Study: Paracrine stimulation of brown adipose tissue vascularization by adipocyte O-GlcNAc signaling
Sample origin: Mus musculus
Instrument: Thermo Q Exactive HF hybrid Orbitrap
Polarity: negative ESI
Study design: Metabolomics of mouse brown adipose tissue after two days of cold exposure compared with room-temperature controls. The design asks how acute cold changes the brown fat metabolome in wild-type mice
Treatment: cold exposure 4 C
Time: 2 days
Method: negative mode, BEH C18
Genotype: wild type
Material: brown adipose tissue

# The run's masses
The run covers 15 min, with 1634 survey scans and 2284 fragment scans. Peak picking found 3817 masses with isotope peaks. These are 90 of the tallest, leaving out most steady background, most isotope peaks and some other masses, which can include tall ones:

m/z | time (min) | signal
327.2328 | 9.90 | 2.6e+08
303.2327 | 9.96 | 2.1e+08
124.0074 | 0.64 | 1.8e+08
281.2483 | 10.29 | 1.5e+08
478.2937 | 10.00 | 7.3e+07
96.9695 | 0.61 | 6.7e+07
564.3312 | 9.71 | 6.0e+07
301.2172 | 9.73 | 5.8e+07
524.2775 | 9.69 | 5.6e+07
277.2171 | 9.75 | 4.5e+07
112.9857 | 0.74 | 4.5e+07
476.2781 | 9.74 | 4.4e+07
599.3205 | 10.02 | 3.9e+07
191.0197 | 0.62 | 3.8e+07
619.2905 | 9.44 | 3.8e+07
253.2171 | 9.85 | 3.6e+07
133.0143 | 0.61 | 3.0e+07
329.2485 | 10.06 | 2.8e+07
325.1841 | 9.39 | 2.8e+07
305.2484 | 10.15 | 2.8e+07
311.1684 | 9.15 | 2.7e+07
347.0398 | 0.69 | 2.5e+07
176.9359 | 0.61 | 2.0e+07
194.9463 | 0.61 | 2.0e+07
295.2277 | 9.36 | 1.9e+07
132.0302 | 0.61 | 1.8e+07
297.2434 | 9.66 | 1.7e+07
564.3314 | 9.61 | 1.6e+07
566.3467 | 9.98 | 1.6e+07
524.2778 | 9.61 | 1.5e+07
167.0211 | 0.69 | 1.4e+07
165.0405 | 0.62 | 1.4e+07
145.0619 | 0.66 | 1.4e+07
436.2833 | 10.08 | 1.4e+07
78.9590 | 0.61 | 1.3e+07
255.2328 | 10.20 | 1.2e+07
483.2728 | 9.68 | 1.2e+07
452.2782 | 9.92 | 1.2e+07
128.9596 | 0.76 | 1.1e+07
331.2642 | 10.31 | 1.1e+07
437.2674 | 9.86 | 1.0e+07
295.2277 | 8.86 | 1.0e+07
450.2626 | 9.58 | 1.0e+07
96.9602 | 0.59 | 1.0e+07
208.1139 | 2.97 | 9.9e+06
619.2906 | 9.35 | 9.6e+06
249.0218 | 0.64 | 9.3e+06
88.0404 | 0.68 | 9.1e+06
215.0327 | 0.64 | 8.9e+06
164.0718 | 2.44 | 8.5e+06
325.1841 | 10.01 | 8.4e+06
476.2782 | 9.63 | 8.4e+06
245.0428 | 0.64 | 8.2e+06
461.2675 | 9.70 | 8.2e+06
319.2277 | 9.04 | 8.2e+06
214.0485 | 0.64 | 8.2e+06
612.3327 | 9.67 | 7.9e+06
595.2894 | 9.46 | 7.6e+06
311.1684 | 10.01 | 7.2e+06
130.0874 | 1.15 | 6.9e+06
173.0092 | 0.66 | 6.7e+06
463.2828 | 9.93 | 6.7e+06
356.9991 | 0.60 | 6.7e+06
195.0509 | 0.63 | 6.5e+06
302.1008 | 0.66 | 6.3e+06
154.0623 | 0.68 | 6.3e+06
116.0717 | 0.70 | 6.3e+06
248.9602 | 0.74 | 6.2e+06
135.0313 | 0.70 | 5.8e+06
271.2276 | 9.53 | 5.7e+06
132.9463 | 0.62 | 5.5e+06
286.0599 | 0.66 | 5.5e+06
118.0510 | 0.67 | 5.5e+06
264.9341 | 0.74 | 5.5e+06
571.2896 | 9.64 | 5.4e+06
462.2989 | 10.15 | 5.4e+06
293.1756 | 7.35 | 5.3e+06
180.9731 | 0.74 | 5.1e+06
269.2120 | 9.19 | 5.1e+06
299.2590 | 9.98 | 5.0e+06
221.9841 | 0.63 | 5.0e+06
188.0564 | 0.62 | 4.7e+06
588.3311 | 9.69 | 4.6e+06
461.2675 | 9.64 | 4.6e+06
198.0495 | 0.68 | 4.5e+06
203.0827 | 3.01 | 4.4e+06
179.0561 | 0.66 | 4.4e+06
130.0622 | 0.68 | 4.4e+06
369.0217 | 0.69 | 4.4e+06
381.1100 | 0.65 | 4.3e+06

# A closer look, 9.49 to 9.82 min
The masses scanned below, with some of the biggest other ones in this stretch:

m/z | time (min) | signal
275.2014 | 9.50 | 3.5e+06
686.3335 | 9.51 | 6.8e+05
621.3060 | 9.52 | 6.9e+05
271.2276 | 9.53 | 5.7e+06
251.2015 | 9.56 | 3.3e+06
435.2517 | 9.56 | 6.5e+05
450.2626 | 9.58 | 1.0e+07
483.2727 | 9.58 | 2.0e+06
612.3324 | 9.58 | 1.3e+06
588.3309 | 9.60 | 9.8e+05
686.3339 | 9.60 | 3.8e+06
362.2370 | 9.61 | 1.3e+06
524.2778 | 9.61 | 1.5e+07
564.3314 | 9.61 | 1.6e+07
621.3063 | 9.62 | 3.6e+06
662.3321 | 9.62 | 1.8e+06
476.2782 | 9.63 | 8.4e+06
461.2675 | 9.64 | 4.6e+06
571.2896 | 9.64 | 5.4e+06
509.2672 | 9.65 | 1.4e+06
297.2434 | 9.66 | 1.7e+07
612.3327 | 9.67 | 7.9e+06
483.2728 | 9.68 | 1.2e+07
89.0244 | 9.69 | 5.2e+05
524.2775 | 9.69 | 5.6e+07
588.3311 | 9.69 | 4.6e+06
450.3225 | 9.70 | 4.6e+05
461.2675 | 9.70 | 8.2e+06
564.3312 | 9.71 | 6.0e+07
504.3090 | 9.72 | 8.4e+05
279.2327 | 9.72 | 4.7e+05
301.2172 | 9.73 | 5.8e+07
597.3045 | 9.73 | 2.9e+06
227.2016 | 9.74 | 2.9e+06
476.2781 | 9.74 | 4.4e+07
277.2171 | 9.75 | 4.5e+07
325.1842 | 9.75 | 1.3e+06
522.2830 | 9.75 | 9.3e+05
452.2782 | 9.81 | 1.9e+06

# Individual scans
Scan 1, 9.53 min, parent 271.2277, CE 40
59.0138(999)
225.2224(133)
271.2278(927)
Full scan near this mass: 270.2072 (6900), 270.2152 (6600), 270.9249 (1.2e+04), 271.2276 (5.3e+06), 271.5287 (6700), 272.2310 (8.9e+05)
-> Ion formula C16H31O3-; adduct and structure open. Confidence 1.00.
Peaks: 271.2278 C16H31O3- (precursor) | 225.2224 C15H29O- loss of CH2O2 | 59.0138 C2H3O2-

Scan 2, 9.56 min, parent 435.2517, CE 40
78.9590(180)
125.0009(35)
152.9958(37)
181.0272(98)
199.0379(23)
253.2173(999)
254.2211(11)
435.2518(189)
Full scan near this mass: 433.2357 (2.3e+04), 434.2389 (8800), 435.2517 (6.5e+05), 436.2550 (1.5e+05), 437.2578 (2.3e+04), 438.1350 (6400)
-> Ion C21H40O7P-, likely [M-H]- of C21H41O7P; structure open. Confidence 0.99.
Structure candidates for C21H41O7P [M-H]-, most likely first: CCCCCCC=CCCCCCCCC(=O)OCC(O)COP(=O)(O)OCC (in silico): 0.13 | CCCCCCC=CCCCCCCCC(=O)OC(CO)COP(=O)(O)OCC (in silico): 0.04 | something else: 0.83
Peaks: 435.2518 C21H40O7P- (precursor) | 253.2173 C16H29O2- | 181.0272 C5H10O5P- | 78.9590 O3P-

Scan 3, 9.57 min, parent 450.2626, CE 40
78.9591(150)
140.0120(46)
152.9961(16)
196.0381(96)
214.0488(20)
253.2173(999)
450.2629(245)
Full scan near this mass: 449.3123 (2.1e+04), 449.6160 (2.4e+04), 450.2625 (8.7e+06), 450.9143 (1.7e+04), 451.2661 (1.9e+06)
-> Lipid: LPE 16:1 (C21H42NO7P, [M-H]-). Double-bond position and branching are not determined.
Peaks: 450.2629 C21H41NO7P- (precursor) | 253.2173 C16H29O2- | 196.0381 C5H11NO5P- | 140.0120 C2H7NO4P- | 78.9591 O3P-

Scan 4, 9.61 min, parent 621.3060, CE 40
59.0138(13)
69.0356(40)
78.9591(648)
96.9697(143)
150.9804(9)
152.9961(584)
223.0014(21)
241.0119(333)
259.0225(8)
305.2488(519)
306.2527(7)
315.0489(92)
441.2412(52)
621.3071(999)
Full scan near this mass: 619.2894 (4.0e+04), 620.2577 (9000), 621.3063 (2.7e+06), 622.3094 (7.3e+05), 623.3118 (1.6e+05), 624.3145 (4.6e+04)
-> Fragments are those of a lysophosphatidylinositol. Mass fits LPI 20:3, C29H51O12P, as [M-H]-.
Peaks: 621.3071 C29H50O12P- (precursor) | 441.2412 C23H38O6P- | 315.0489 C9H16O10P- | 305.2488 C20H33O2- | 241.0119 C6H10O8P- | 152.9961 C3H6O5P- | 96.9697 H2O4P- | 78.9591 O3P-

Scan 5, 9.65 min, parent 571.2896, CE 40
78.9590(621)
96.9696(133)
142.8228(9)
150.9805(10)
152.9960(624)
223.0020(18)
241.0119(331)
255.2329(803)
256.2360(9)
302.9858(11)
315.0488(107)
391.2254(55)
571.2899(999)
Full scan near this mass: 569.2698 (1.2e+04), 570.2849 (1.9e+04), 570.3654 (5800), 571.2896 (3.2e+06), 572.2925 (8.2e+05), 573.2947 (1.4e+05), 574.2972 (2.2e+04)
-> LPI 16:0, C25H49O12P, [M-H]-; lysophosphatidylinositol by its class-specific fragments. Branching and the place of the chain on the backbone are not determined.
Peaks: 571.2899 C25H48O12P- (precursor) | 391.2254 C19H36O6P- | 315.0488 C9H16O10P- | 255.2329 C16H31O2- | 241.0119 C6H10O8P- | 152.9960 C3H6O5P- | 96.9696 H2O4P- | 78.9590 O3P-

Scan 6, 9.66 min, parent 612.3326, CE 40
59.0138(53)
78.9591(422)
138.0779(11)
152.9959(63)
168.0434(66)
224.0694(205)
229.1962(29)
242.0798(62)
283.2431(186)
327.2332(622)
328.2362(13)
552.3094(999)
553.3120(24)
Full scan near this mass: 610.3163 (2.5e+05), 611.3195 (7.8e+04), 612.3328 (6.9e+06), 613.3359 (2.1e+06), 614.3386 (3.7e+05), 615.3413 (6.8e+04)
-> Level 3: LPC 22:6 | C30H50NO7P | [M+HCOO]-.
Peaks: 552.3094 C29H47NO7P- loss of C2H4O2 | 327.2332 C22H31O2- | 283.2431 C21H31- | 242.0798 C7H17NO6P- | 224.0694 C7H15NO5P- | 168.0434 C4H11NO4P- | 152.9959 C3H6O5P- | 78.9591 O3P- | 59.0138 C2H3O2-

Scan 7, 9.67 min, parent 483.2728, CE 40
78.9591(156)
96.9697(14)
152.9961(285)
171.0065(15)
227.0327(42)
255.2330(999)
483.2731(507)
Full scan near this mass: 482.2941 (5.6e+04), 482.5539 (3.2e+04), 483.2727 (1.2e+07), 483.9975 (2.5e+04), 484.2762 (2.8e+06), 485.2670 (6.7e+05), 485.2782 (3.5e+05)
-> lysophosphatidylglycerol; LPG 16:0; C22H45O9P; [M-H]-.
Peaks: 483.2731 C22H44O9P- (precursor) | 255.2330 C16H31O2- | 227.0327 C6H12O7P- | 152.9961 C3H6O5P- | 78.9591 O3P-

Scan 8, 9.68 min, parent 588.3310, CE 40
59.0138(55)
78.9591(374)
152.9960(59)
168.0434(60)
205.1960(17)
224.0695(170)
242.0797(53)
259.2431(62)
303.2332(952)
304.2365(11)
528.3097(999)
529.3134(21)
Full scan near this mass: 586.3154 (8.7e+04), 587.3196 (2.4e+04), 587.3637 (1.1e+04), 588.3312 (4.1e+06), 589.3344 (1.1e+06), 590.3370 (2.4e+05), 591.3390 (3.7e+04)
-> [M+HCOO]- of LPC 20:4, C28H50NO7P (rule-based lipid annotation). Double-bond position and branching are not determined.
Peaks: 528.3097 C27H47NO7P- loss of C2H4O2 | 303.2332 C20H31O2- | 259.2431 C19H31- | 242.0797 C7H17NO6P- | 224.0695 C7H15NO5P- | 168.0434 C4H11NO4P- | 152.9960 C3H6O5P- | 78.9591 O3P- | 59.0138 C2H3O2-

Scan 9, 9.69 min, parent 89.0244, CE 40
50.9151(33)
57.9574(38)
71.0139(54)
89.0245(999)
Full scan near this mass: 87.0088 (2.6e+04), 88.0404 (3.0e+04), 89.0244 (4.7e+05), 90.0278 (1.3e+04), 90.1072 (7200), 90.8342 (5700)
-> Ion C3H5O3-, likely [M-H]- of C3H6O3; structure open.

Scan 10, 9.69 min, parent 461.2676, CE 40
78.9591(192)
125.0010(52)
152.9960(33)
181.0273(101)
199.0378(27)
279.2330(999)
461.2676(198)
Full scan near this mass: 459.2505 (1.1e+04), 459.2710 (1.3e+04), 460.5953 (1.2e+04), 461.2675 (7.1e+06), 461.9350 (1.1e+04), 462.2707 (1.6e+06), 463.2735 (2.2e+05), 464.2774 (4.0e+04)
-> Ion C23H42O7P-, likely [M-H]- of C23H43O7P; structure open. Confidence 0.99.
Structure candidates for C23H43O7P [M-H]-, most likely first: CCCCCC=CCC=CCCCCCCCC(=O)OCC(O)COP(=O)(O)OCC: 0.50 | CCCCCC=CCC=CCCCCCCCC(=O)OC(CO)COP(=O)(O)OCC (in silico): 0.04 | something else: 0.46
Peaks: 461.2676 C23H42O7P- (precursor) | 279.2330 C18H31O2- | 181.0273 C5H10O5P- | 125.0010 C2H6O4P- | 78.9591 O3P-

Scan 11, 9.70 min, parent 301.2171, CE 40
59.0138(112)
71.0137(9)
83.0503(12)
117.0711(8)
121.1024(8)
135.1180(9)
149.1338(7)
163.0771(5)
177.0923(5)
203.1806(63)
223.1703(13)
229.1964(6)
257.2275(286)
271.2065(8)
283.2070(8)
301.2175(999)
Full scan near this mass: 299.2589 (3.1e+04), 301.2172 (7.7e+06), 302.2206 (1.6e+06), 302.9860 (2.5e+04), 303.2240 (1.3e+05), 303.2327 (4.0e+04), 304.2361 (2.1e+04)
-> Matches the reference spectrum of FA 20:5: C20H30O2, ion [M-H]-. Double-bond position and branching are not determined.
Peaks: 301.2175 C20H29O2- (precursor) | 257.2275 C19H29- loss of CO2 | 203.1806 C15H23- loss of C5H6O2 | 135.1180 C10H15- | 83.0503 C5H7O- | 59.0138 C2H3O2-

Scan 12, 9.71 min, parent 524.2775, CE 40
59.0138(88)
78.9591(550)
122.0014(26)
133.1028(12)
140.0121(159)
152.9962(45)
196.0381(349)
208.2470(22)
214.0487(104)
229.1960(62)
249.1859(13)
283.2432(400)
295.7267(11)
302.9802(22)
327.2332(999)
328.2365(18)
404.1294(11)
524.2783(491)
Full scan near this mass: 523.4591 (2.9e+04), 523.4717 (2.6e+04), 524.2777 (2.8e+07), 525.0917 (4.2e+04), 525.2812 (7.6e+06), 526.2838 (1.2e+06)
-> [M-H]- of LPE 22:6, C27H44NO7P (rule-based lipid annotation). The chain is known only by its carbons and double bonds.
Peaks: 524.2783 C27H43NO7P- (precursor) | 327.2332 C22H31O2- | 283.2432 C21H31- | 229.1960 C17H25- | 214.0487 C5H13NO6P- | 196.0381 C5H11NO5P- | 152.9962 C3H6O5P- | 140.0121 C2H7NO4P- | 78.9591 O3P- | 59.0138 C2H3O2-

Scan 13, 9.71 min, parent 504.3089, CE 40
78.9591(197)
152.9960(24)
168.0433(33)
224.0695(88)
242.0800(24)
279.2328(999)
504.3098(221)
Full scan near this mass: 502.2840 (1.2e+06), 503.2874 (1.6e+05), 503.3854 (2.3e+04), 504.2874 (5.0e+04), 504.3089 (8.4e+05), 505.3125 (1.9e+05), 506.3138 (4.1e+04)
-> Ion formula C25H47NO7P-; adduct and structure open. Confidence 1.00. Class: Glycerophospholipids.
Peaks: 504.3098 C25H47NO7P- (precursor) | 279.2328 C18H31O2- | 224.0695 C7H15NO5P- | 78.9591 O3P-

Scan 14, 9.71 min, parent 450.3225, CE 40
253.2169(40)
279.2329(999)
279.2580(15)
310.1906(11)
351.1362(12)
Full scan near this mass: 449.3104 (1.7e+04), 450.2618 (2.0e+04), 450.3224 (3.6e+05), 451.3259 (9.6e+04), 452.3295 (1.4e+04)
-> Ion formula C26H44NO5-; adduct and structure open. Confidence 0.92.
Peaks: 279.2329 C18H31O2- | 253.2169 C16H29O2-

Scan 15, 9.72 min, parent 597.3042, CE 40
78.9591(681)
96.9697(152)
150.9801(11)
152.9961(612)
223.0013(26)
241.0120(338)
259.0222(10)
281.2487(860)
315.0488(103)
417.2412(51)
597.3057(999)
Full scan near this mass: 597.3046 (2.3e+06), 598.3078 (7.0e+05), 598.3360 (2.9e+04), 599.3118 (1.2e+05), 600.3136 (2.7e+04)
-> Lipid: LPI 18:1 (C27H51O12P, [M-H]-).
Peaks: 597.3057 C27H50O12P- (precursor) | 417.2412 C21H38O6P- | 315.0488 C9H16O10P- | 281.2487 C18H33O2- | 241.0120 C6H10O8P- | 152.9961 C3H6O5P- | 96.9697 H2O4P- | 78.9591 O3P-

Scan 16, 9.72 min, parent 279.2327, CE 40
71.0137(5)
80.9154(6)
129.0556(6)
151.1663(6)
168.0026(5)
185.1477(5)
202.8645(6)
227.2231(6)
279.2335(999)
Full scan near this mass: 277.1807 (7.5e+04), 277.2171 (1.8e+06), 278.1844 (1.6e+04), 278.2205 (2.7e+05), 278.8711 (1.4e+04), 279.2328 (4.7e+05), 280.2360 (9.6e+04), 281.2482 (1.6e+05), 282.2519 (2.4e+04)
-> Tentative composition C18H31O2-. Possibly formed in the source.

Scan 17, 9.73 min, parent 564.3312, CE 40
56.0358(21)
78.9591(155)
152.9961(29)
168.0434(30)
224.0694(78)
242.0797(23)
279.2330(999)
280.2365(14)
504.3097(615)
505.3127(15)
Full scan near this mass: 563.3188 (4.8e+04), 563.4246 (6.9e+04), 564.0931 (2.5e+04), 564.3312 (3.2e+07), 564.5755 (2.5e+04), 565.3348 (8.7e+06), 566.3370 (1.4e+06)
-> Fragments are those of a lysophosphatidylcholine. Mass fits LPC 18:2, C26H50NO7P, as [M+HCOO]-.
Peaks: 504.3097 C25H47NO7P- loss of C2H4O2 | 279.2330 C18H31O2- | 224.0694 C7H15NO5P- | 78.9591 O3P-

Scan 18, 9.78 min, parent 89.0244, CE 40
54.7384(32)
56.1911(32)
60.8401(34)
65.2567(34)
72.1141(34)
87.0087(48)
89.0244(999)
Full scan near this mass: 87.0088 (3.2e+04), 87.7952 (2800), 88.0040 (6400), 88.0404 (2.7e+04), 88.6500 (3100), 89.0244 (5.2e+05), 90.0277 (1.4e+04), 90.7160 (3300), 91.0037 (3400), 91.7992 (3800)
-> Ion formula C3H5O3-; adduct and structure open. This scan alone may not settle the call.

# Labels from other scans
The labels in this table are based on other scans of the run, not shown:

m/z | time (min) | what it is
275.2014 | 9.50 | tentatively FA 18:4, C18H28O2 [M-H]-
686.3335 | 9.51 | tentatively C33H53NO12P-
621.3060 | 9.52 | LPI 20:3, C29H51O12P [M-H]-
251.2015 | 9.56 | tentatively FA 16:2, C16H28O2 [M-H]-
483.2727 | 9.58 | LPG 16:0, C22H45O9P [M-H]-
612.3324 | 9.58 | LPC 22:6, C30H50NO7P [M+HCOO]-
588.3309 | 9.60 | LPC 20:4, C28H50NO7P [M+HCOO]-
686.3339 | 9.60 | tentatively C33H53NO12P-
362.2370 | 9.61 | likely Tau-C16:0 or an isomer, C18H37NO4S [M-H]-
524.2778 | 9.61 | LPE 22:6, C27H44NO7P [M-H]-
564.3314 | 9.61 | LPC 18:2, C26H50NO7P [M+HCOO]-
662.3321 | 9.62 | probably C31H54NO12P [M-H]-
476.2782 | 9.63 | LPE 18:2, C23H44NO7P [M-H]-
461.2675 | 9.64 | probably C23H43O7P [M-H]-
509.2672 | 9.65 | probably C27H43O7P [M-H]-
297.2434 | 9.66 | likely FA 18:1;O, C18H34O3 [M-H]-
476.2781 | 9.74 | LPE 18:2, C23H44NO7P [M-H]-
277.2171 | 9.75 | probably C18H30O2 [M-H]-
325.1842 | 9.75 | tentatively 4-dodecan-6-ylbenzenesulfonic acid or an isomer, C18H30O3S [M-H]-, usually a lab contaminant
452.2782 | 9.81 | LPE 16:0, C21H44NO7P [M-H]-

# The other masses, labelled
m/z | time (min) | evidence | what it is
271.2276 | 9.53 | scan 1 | C16H31O3-
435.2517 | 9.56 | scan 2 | probably C21H41O7P [M-H]-
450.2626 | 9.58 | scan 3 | LPE 16:1, C21H42NO7P [M-H]-
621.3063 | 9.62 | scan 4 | LPI 20:3, C29H51O12P [M-H]-
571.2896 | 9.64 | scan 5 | LPI 16:0, C25H49O12P [M-H]-
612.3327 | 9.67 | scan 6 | LPC 22:6, C30H50NO7P [M+HCOO]-
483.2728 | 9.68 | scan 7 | LPG 16:0, C22H45O9P [M-H]-
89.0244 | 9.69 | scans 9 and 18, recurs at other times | probably C3H6O3 [M-H]- (perhaps background, or a peak's tail)
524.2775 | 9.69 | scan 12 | LPE 22:6, C27H44NO7P [M-H]-
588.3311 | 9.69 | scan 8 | LPC 20:4, C28H50NO7P [M+HCOO]-
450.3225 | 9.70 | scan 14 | C26H44NO5-
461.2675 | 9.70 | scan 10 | probably C23H43O7P [M-H]-
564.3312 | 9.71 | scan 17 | LPC 18:2, C26H50NO7P [M+HCOO]-
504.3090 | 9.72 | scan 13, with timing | C25H47NO7P-, probably an in-source fragment of the molecule that gives 564.3312 (LPC 18:2)
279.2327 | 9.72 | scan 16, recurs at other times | tentatively C18H31O2- (perhaps background, or a peak's tail)
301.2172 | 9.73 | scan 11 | putatively FA 20:5, C20H30O2 [M-H]-
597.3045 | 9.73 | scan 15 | LPI 18:1, C27H51O12P [M-H]-
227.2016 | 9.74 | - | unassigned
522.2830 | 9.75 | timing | probably [M+HCOO]- of the molecule that gives 476.2781 (LPE 18:2)

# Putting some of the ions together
- At 9.71 min, 2 masses probably come from one molecule, LPC 18:2 (C26H50NO7P): 564.3312 [M+HCOO]- and 504.3090 fragment.
- At 9.74 min, 2 masses probably come from one molecule, LPE 18:2 (C23H44NO7P): 476.2781 [M-H]- and 522.2830 [M+HCOO]-.